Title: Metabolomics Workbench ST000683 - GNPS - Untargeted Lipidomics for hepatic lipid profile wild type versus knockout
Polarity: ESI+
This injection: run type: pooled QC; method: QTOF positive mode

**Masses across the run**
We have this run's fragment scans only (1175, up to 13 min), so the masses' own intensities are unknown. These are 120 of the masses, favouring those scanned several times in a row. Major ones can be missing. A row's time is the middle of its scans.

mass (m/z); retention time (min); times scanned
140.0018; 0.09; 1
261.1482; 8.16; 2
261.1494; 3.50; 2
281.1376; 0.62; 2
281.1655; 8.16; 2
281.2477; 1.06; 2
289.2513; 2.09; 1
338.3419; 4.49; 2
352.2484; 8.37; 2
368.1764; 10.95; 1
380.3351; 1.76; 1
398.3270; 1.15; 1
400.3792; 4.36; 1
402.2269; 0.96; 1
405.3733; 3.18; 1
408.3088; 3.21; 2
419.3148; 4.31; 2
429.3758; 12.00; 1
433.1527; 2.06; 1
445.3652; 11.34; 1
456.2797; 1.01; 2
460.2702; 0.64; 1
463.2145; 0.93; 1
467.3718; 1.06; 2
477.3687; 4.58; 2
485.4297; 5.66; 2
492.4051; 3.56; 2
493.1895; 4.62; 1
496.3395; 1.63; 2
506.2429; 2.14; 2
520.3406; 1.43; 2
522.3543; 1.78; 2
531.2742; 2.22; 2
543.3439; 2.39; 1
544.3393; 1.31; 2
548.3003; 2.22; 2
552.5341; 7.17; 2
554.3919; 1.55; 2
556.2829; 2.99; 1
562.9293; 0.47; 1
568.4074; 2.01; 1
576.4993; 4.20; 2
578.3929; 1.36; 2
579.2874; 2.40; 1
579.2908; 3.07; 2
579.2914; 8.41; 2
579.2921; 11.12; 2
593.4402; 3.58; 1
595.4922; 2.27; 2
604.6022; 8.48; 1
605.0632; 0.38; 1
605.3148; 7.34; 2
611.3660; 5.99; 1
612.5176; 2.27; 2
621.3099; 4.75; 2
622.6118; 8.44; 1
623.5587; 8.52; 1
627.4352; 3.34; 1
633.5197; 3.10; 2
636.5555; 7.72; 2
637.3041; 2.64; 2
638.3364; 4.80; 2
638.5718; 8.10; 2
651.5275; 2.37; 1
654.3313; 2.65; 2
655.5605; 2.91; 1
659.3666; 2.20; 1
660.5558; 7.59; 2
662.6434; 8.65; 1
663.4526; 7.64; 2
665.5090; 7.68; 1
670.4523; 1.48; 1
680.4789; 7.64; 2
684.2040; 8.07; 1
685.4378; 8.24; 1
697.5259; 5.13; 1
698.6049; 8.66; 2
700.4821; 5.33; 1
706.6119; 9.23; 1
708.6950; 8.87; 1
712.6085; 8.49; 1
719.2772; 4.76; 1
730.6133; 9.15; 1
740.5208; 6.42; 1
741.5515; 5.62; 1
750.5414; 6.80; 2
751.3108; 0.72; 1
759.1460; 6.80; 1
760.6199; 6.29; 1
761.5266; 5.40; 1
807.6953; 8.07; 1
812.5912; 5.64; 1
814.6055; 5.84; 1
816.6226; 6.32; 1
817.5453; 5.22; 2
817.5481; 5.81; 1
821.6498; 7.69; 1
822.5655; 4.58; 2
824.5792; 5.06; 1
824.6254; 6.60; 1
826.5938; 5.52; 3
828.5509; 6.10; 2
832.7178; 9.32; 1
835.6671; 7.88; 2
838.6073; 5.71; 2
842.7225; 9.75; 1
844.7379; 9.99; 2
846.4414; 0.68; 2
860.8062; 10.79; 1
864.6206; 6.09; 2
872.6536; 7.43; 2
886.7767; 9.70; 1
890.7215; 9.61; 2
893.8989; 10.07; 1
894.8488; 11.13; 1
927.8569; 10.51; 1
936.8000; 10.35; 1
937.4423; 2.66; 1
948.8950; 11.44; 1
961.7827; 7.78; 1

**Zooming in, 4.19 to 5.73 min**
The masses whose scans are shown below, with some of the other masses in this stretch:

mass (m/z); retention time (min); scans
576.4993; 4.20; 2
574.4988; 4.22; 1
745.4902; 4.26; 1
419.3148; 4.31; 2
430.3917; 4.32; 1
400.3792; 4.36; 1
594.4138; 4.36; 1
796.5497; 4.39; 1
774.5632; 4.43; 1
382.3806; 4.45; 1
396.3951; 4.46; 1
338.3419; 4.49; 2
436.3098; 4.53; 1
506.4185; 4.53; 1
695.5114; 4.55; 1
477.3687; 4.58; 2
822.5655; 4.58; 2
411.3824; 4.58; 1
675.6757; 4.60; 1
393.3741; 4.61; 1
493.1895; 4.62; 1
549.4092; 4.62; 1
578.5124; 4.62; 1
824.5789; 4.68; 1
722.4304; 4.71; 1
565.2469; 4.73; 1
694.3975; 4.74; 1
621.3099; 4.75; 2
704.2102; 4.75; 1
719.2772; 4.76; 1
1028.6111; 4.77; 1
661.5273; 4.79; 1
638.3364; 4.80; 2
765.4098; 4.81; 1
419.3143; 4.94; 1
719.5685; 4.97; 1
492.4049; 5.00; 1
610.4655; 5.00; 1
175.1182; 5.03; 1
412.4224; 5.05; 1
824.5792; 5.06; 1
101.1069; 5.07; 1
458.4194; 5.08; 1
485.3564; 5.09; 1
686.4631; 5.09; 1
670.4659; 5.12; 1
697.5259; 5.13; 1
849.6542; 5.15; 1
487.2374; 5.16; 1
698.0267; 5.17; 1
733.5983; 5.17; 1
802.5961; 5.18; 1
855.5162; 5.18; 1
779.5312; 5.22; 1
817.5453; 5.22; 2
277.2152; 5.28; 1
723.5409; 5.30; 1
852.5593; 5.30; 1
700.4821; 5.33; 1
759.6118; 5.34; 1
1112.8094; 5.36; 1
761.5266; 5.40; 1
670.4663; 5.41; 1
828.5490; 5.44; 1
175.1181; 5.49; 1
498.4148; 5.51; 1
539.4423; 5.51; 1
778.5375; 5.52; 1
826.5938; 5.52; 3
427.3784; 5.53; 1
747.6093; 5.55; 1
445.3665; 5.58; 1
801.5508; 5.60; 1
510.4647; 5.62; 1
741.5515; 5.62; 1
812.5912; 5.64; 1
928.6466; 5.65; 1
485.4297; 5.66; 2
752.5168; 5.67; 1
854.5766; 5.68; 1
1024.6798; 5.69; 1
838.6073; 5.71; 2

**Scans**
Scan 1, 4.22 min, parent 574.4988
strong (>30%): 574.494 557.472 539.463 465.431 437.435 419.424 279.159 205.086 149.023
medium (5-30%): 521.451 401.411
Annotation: Neutral losses: NH3 to 557.472, H2O + NH3 to 539.463.

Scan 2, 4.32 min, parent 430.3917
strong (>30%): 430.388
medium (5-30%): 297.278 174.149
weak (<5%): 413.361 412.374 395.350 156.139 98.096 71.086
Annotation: Ion C25H52NO4+, likely [M+H]+ of C25H51NO4; structure open. Class: Fatty Acyls.
Candidates for C25H51NO4 [M+H]+, with the chance of each: 0.17 CCCCCCCCCCCCCCCC(=O)OC(C)CN(CC(C)O)CC(C)O (in silico); 0.83 other
Assigned peaks: m/z 430.388 C25H52NO4+ precursor; m/z 413.361 C25H49O4+ (loss of NH3); m/z 395.350 C25H47O3+ (loss of H2O + NH3); m/z 297.278 C19H37O2+ (loss of C6H15NO2); m/z 174.149 C9H20NO2+; m/z 156.139 C9H18NO+; m/z 98.096 C6H12N+; m/z 71.086 C5H11+

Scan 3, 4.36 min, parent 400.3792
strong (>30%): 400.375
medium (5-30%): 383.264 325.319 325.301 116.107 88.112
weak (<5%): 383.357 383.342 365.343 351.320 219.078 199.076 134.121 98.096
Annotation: Fragments with one fitting formula: 98.096 C6H12N+, 88.112 C5H14N+.

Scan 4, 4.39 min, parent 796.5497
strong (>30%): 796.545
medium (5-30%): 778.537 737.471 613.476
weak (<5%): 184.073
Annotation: Tentative composition C44H79NO9P+.
Assigned peaks: m/z 796.545 C44H79NO9P+ precursor; m/z 778.537 C44H77NO8P+ (loss of H2O); m/z 737.471 C41H70O9P+ (loss of C3H9N); m/z 184.073 C5H15NO4P+

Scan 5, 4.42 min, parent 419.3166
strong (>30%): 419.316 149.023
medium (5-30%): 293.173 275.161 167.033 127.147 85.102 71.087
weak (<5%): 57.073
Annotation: Likely Diisononyl phthalate, CC(C)CCCCCCOC(=O)c1ccccc1C(=O)OCCCCCCC(C)C or a close isomer (C26H42O4, [M+H]+). Class: Benzene and substituted derivatives.
Assigned peaks: m/z 419.316 C26H43O4+ precursor; m/z 293.173 C17H25O4+ (loss of C9H18); m/z 167.033 C8H7O4+; m/z 149.023 C8H5O3+; m/z 127.147 C9H19+

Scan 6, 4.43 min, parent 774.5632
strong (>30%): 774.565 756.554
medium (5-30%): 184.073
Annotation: A weak lead: PC 34:2;O, C42H80NO9P, [M+H]+. This scan alone may not settle the call.
Assigned peaks: m/z 774.565 C42H81NO9P+ precursor; m/z 756.554 C42H79NO8P+ (loss of H2O); m/z 184.073 C5H15NO4P+

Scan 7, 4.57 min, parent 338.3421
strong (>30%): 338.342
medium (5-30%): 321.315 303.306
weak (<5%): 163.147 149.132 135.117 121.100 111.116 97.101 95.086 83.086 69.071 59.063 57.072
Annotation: C22H43NO, seen as [M+H]+: FA 22:1 amide. Compound class: fatty acid amide.
Assigned peaks: m/z 338.342 C22H44NO+ precursor; m/z 321.315 C22H41O+ (loss of NH3); m/z 303.306 C22H39+ (loss of H2O + NH3); m/z 163.147 C12H19+; m/z 149.132 C11H17+; m/z 135.117 C10H15+; m/z 121.100 C9H13+; m/z 111.116 C8H15+; m/z 97.101 C7H13+; m/z 95.086 C7H11+; m/z 83.086 C6H11+

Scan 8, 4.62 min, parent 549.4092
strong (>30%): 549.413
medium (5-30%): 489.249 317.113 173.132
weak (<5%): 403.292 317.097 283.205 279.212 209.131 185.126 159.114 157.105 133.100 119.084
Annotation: Fragments with one fitting formula: 133.100 C10H13+.

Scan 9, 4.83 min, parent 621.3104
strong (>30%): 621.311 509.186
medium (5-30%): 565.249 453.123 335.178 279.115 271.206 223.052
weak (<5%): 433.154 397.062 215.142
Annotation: Ion C33H51O7P2+, likely [M+H]+ of C33H50O7P2; structure open. Class: Benzene and substituted derivatives.
Assigned peaks: m/z 621.311 C33H51O7P2+ precursor; m/z 565.249 C29H43O7P2+ (loss of C4H8); m/z 509.186 C25H35O7P2+ (loss of C8H16); m/z 453.123 C21H27O7P2+ (loss of C12H24); m/z 433.154 C19H31O7P2+ (loss of C14H20); m/z 397.062 C17H19O7P2+; m/z 271.206 C19H27O+; m/z 223.052 C11H12O3P+; m/z 215.142 C15H19O+

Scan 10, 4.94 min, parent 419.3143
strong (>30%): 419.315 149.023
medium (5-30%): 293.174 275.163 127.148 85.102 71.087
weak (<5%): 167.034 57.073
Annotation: Likely Diisononyl phthalate, CC(C)CCCCCCOC(=O)c1ccccc1C(=O)OCCCCCCC(C)C or a close isomer (C26H42O4, [M+H]+).
Assigned peaks: m/z 419.315 C26H43O4+ precursor; m/z 293.174 C17H25O4+ (loss of C9H18); m/z 275.163 C17H23O3+ (loss of C9H20O); m/z 167.034 C8H7O4+; m/z 149.023 C8H5O3+; m/z 127.148 C9H19+

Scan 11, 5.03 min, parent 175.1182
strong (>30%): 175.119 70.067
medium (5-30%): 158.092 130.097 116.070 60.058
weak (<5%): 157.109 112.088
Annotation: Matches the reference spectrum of Arginine. Formula C6H14N4O2, ion [M+H]+, structure N=C(N)NCCCC(N)C(=O)O. Isomers are not excluded. (Carboxylic acids and derivatives).
Assigned peaks: m/z 175.119 C6H15N4O2+ precursor; m/z 158.092 C6H12N3O2+ (loss of NH3); m/z 157.109 C6H13N4O+ (loss of H2O); m/z 130.097 C5H12N3O+ (loss of CH3NO); m/z 116.070 C5H10NO2+ from *CCCC(N)C(=O)O; m/z 112.088 C5H10N3+ (loss of CH5NO2)

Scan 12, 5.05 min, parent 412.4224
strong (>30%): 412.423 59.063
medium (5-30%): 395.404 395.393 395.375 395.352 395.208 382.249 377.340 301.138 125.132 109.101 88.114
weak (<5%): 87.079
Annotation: Fragments with one fitting formula: 125.132 C9H17+, 109.101 C8H13+.

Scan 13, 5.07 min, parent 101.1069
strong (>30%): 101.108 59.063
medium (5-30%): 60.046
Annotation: Ion C5H13N2+, likely [M+H]+ of C5H12N2; structure open.

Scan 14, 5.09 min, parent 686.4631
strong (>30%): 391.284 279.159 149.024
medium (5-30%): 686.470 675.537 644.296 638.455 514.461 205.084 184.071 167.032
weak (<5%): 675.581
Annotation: Tentative composition C40H64NO8+. Another ion of the same compound would help confirm this.
Assigned peaks: m/z 686.470 C40H64NO8+ precursor; m/z 514.461 C34H60NO2+ (loss of C6H4O6); m/z 391.284 C24H39O4+; m/z 279.159 C16H23O4+

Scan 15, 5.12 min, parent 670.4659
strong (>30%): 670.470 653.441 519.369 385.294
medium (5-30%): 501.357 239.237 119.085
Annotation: Tentative composition C40H64NO7+.
Assigned peaks: m/z 670.470 C40H64NO7+ precursor; m/z 653.441 C40H61O7+ (loss of NH3); m/z 519.369 C31H51O6+ (loss of C9H13NO); m/z 501.357 C31H49O5+ (loss of C9H15NO2); m/z 385.294 C22H41O5+; m/z 239.237 C16H31O+; m/z 119.085 C9H11+

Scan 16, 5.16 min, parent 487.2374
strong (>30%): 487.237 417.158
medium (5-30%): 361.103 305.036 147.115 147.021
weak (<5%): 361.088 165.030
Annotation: Ion C24H41O6P2+, likely [M+H]+ of C24H40O6P2; structure open.
Candidates for C24H40O6P2 [M+H]+, with the chance of each: 0.20 CC(C)(C)COP1OCC2(CO1)COP(Oc1ccc(C(C)(C)C)cc1C(C)(C)C)OC2 (in silico); 0.80 other
Assigned peaks: m/z 487.237 C24H41O6P2+ precursor; m/z 417.158 C19H31O6P2+ (loss of C5H10); m/z 305.036 C11H15O6P2+ (loss of C13H26); m/z 147.021 C5H8O3P+

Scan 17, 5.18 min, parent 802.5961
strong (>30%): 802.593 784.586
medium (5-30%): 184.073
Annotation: Tentative composition C44H85NO9P+. This scan alone may not settle the call.
Assigned peaks: m/z 802.593 C44H85NO9P+ precursor; m/z 784.586 C44H83NO8P+ (loss of H2O); m/z 184.073 C5H15NO4P+

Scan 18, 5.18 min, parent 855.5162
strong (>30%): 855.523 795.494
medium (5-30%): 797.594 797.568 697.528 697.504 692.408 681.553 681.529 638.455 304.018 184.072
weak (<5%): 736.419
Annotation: Tentative composition C44H80KO13+. Another ion of the same compound would help confirm this.

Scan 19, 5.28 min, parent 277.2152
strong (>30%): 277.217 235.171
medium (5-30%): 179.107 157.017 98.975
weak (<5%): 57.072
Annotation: Candidate ion formulas, none certain: C18H29O2+, score 0.53. If C18H29O2+: assigned product ions: 235.171 C15H23O2+, 179.107 C11H15O2+.

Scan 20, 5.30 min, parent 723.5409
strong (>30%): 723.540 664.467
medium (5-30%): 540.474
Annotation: A weak lead: SM 34:2;O2, C39H77N2O6P, [M+Na]+.
Assigned peaks: m/z 723.540 C39H77N2NaO6P+ precursor; m/z 664.467 C36H68NNaO6P+ (loss of C3H9N); m/z 540.474 C34H63NNaO2+ (loss of C5H14NO4P)

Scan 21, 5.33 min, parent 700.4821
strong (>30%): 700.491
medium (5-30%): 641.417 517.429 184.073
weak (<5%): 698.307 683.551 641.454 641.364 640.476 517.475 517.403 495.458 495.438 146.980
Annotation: A weak lead: PC 28:0, C36H72NO8P, [M+Na]+.
Assigned peaks: m/z 700.491 C36H72NNaO8P+ precursor; m/z 641.417 C33H63NaO8P+ (loss of C3H9N); m/z 517.475 C31H66O3P+ (loss of C5H6NNaO5); m/z 495.458 C35H59O+

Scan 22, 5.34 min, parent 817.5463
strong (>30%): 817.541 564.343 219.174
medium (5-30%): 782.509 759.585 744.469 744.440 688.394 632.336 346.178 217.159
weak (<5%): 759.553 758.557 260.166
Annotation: Ion C48H73N4O7+, likely [M+NH4]+ of C48H69N3O7; structure open. Class: Benzene and substituted derivatives.
Candidates for C48H69N3O7 [M+NH4]+, with the chance of each: 0.12 CC(C)(C)c1cc(Cn2c(=O)n(Cc3cc(C(C)(C)C)c(O)c(C(C)(C)C)c3)c(=O)n(C(O)c3cc(C(C)(C)C)c(O)c(C(C)(C)C)c3)c2=O)cc(C(C)(C)C)c1O (in silico); 0.04 CC(C)(C)c1cc(Cn2c(=O)n(Cc3cc(C(C)(C)C)c(O)c(C(C)(C)C)c3)c(=O)n(Cc3cc(C(C)(C)C)c(O)c(C(C)(C)CO)c3)c2=O)cc(C(C)(C)C)c1O (in silico); 0.84 other
Assigned peaks: m/z 817.541 C48H73N4O7+ precursor; m/z 782.509 C48H68N3O6+ (loss of H2O + NH3); m/z 744.469 C45H64N2O7+•; m/z 688.394 C40H54N3O7+ (loss of C8H19N); m/z 632.336 C36H46N3O7+ (loss of C12H27N); m/z 564.343 C33H46N3O5+; m/z 219.174 C15H23O+; m/z 217.159 C15H21O+

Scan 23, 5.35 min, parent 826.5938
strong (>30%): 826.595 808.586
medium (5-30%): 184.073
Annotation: A weak lead: PC 38:4;O, C46H84NO9P, [M+H]+. This scan alone may not settle the call.
Assigned peaks: m/z 826.595 C46H85NO9P+ precursor; m/z 808.586 C46H83NO8P+ (loss of H2O); m/z 184.073 C5H15NO4P+

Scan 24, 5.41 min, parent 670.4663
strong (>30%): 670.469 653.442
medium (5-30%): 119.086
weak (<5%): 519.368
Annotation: Ion C40H64NO7+, likely [M+NH4]+ of C40H60O7; structure open.
Assigned peaks: m/z 670.469 C40H64NO7+ precursor; m/z 653.442 C40H61O7+ (loss of NH3); m/z 519.368 C31H51O6+ (loss of C9H13NO); m/z 119.086 C9H11+

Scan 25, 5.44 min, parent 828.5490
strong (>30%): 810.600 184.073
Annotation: Tentative composition C48H79NO8P+.

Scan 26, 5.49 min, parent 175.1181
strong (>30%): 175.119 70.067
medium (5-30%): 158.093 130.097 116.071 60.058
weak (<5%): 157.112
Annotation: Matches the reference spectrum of Arginine. Formula C6H14N4O2, ion [M+H]+, structure N=C(N)NCCCC(N)C(=O)O. (Organic acids and derivatives > Carboxylic acids and derivatives).
Assigned peaks: m/z 175.119 C6H15N4O2+ precursor; m/z 158.093 C6H12N3O2+ (loss of NH3); m/z 130.097 C5H12N3O+ (loss of CH3NO); m/z 116.071 C5H10NO2+ from *CCCC(N)C(=O)O

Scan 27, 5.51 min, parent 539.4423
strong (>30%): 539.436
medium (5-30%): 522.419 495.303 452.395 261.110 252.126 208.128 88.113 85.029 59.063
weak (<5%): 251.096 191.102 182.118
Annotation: The ion is C31H59N2O5+. Another ion of the same compound would help confirm this.

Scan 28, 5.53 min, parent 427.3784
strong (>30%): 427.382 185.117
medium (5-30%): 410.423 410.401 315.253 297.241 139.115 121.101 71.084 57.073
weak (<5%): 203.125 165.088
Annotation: Candidate ion formulas, none certain: C26H51O4+, score 0.76. The first would be C26H50O4 as [M+H]+. If C26H51O4+: fragment formulas: 315.253 C18H35O4+, 297.241 C18H33O3+, 185.117 C10H17O3+, 121.101 C9H13+.

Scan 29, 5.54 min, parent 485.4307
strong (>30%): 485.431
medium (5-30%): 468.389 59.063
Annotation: The ion is C28H57N2O4+. Another ion of the same compound would help confirm this.

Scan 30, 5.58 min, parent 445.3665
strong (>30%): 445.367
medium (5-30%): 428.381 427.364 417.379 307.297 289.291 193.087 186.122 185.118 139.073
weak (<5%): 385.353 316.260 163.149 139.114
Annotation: The ion is C29H49O3+. This scan alone may not settle the call.

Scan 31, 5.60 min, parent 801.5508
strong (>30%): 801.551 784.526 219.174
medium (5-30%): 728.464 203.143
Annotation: Tentatively Irganox 3114, CC(C)(C)c1cc(Cn2c(=O)n(Cc3cc(C(C)(C)C)c(O)c(C(C)(C)C)c3)c(=O)n(Cc3cc(C(C)(C)C)c(O)c(C(C)(C)C)c3)c2=O)cc(C(C)(C)C)c1O (C48H69N3O6, [M+NH4]+). Class: Benzene and substituted derivatives.
Candidates for C48H69N3O6 [M+NH4]+, with the chance of each: 0.66 Irganox 3114, CC(C)(C)c1cc(Cn2c(=O)n(Cc3cc(C(C)(C)C)c(O)c(C(C)(C)C)c3)c(=O)n(Cc3cc(C(C)(C)C)c(O)c(C(C)(C)C)c3)c2=O)cc(C(C)(C)C)c1O; 0.34 other
Assigned peaks: m/z 801.551 C48H73N4O6+ precursor; m/z 784.526 C48H70N3O6+ (loss of NH3); m/z 728.464 C44H62N3O6+ (loss of C4H11N); m/z 219.174 C15H23O+; m/z 203.143 C14H19O+

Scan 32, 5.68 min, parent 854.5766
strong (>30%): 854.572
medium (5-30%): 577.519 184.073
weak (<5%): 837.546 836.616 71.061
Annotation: Tentative composition C43H85NO13P+.
Assigned peaks: m/z 854.572 C43H85NO13P+ precursor; m/z 837.546 C43H82O13P+ (loss of NH3); m/z 577.519 C37H69O4+; m/z 184.073 C5H15NO4P+

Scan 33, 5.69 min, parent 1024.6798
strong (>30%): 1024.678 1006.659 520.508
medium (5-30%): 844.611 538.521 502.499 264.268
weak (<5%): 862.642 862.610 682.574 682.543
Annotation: The ion is C52H98NO18+.

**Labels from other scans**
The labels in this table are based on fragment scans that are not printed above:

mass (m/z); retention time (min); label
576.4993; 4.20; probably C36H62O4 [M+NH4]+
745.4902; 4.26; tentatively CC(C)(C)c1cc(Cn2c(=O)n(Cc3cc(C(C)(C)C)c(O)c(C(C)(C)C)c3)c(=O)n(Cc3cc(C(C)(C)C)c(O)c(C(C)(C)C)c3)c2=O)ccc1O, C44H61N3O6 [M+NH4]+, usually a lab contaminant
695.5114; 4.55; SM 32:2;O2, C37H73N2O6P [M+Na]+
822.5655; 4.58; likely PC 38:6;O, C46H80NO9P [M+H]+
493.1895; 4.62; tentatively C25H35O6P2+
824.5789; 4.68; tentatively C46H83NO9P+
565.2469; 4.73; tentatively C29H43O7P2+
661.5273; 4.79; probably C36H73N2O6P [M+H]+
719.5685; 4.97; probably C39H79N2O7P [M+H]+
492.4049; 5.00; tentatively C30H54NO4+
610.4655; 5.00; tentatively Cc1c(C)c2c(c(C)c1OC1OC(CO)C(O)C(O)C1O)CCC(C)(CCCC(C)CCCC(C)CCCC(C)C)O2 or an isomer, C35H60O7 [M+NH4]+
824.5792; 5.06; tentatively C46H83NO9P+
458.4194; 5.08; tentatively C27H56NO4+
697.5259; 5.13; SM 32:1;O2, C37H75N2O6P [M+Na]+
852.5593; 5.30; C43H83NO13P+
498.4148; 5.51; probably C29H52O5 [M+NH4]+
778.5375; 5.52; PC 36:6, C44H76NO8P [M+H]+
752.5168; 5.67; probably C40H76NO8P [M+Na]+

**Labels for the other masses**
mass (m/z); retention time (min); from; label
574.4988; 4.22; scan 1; unknown
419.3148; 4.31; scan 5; likely Diisononyl phthalate or an isomer, C26H42O4 [M+H]+, usually a lab contaminant
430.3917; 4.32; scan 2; probably C25H51NO4 [M+H]+
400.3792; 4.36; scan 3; unknown
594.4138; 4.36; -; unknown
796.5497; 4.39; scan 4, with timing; tentatively C44H79NO9P+, though it may just be [M+Na]+ of the molecule that gives 774.5632 (tentatively PC 34:2;O)
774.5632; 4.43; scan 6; tentatively PC 34:2;O, C42H80NO9P [M+H]+
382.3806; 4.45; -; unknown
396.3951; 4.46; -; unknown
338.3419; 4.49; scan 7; putatively FA 22:1 amide, C22H43NO [M+H]+, usually a lab contaminant
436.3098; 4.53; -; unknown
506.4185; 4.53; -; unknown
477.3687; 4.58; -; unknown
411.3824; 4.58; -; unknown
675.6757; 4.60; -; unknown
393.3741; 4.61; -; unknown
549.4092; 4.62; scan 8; unknown
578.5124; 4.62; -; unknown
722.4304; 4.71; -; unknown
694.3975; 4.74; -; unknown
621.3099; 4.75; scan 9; probably C33H50O7P2 [M+H]+
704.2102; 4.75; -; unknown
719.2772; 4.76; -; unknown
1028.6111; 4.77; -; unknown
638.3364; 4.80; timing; probably [M+NH4]+ of the molecule that gives 621.3099 (C33H50O7P2)
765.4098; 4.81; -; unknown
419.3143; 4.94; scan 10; likely Diisononyl phthalate or an isomer, C26H42O4 [M+H]+, usually a lab contaminant
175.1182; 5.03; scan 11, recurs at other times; putatively Arginine, C6H14N4O2 [M+H]+ (perhaps background, or a peak's tail)
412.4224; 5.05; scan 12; unknown
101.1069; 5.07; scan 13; probably C5H12N2 [M+H]+
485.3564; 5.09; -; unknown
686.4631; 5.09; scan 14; tentatively C40H64NO8+
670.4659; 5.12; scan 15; tentatively C40H64NO7+
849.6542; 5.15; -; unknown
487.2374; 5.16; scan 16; probably C24H40O6P2 [M+H]+
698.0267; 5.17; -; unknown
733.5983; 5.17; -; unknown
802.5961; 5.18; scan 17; tentatively C44H85NO9P+
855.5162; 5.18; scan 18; tentatively C44H80KO13+
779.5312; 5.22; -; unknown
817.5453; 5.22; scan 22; probably C48H69N3O7 [M+NH4]+
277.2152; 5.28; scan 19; unknown
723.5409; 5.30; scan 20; tentatively SM 34:2;O2, C39H77N2O6P [M+Na]+
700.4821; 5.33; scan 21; tentatively PC 28:0, C36H72NO8P [M+Na]+
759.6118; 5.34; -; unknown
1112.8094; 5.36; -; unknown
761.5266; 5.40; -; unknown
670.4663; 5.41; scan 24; probably C40H60O7 [M+NH4]+
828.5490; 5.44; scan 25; tentatively C48H79NO8P+
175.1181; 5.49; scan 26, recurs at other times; putatively Arginine, C6H14N4O2 [M+H]+ (perhaps background, or a peak's tail)
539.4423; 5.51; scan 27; probably C31H59N2O5+
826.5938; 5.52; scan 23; tentatively PC 38:4;O, C46H84NO9P [M+H]+
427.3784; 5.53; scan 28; unknown
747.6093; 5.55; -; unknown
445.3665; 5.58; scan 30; probably C29H49O3+
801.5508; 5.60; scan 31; tentatively Irganox 3114, C48H69N3O6 [M+NH4]+, usually a lab contaminant
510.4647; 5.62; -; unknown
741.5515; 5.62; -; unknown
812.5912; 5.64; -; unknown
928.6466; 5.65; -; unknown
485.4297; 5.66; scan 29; probably C28H57N2O4+
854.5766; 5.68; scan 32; tentatively C43H85NO13P+
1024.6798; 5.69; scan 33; probably C52H98NO18+
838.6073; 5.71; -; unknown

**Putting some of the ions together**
- At 4.75 min, 2 masses probably come from one molecule, C33H50O7P2: 621.3099 [M+H]+ and 638.3364 [M+NH4]+.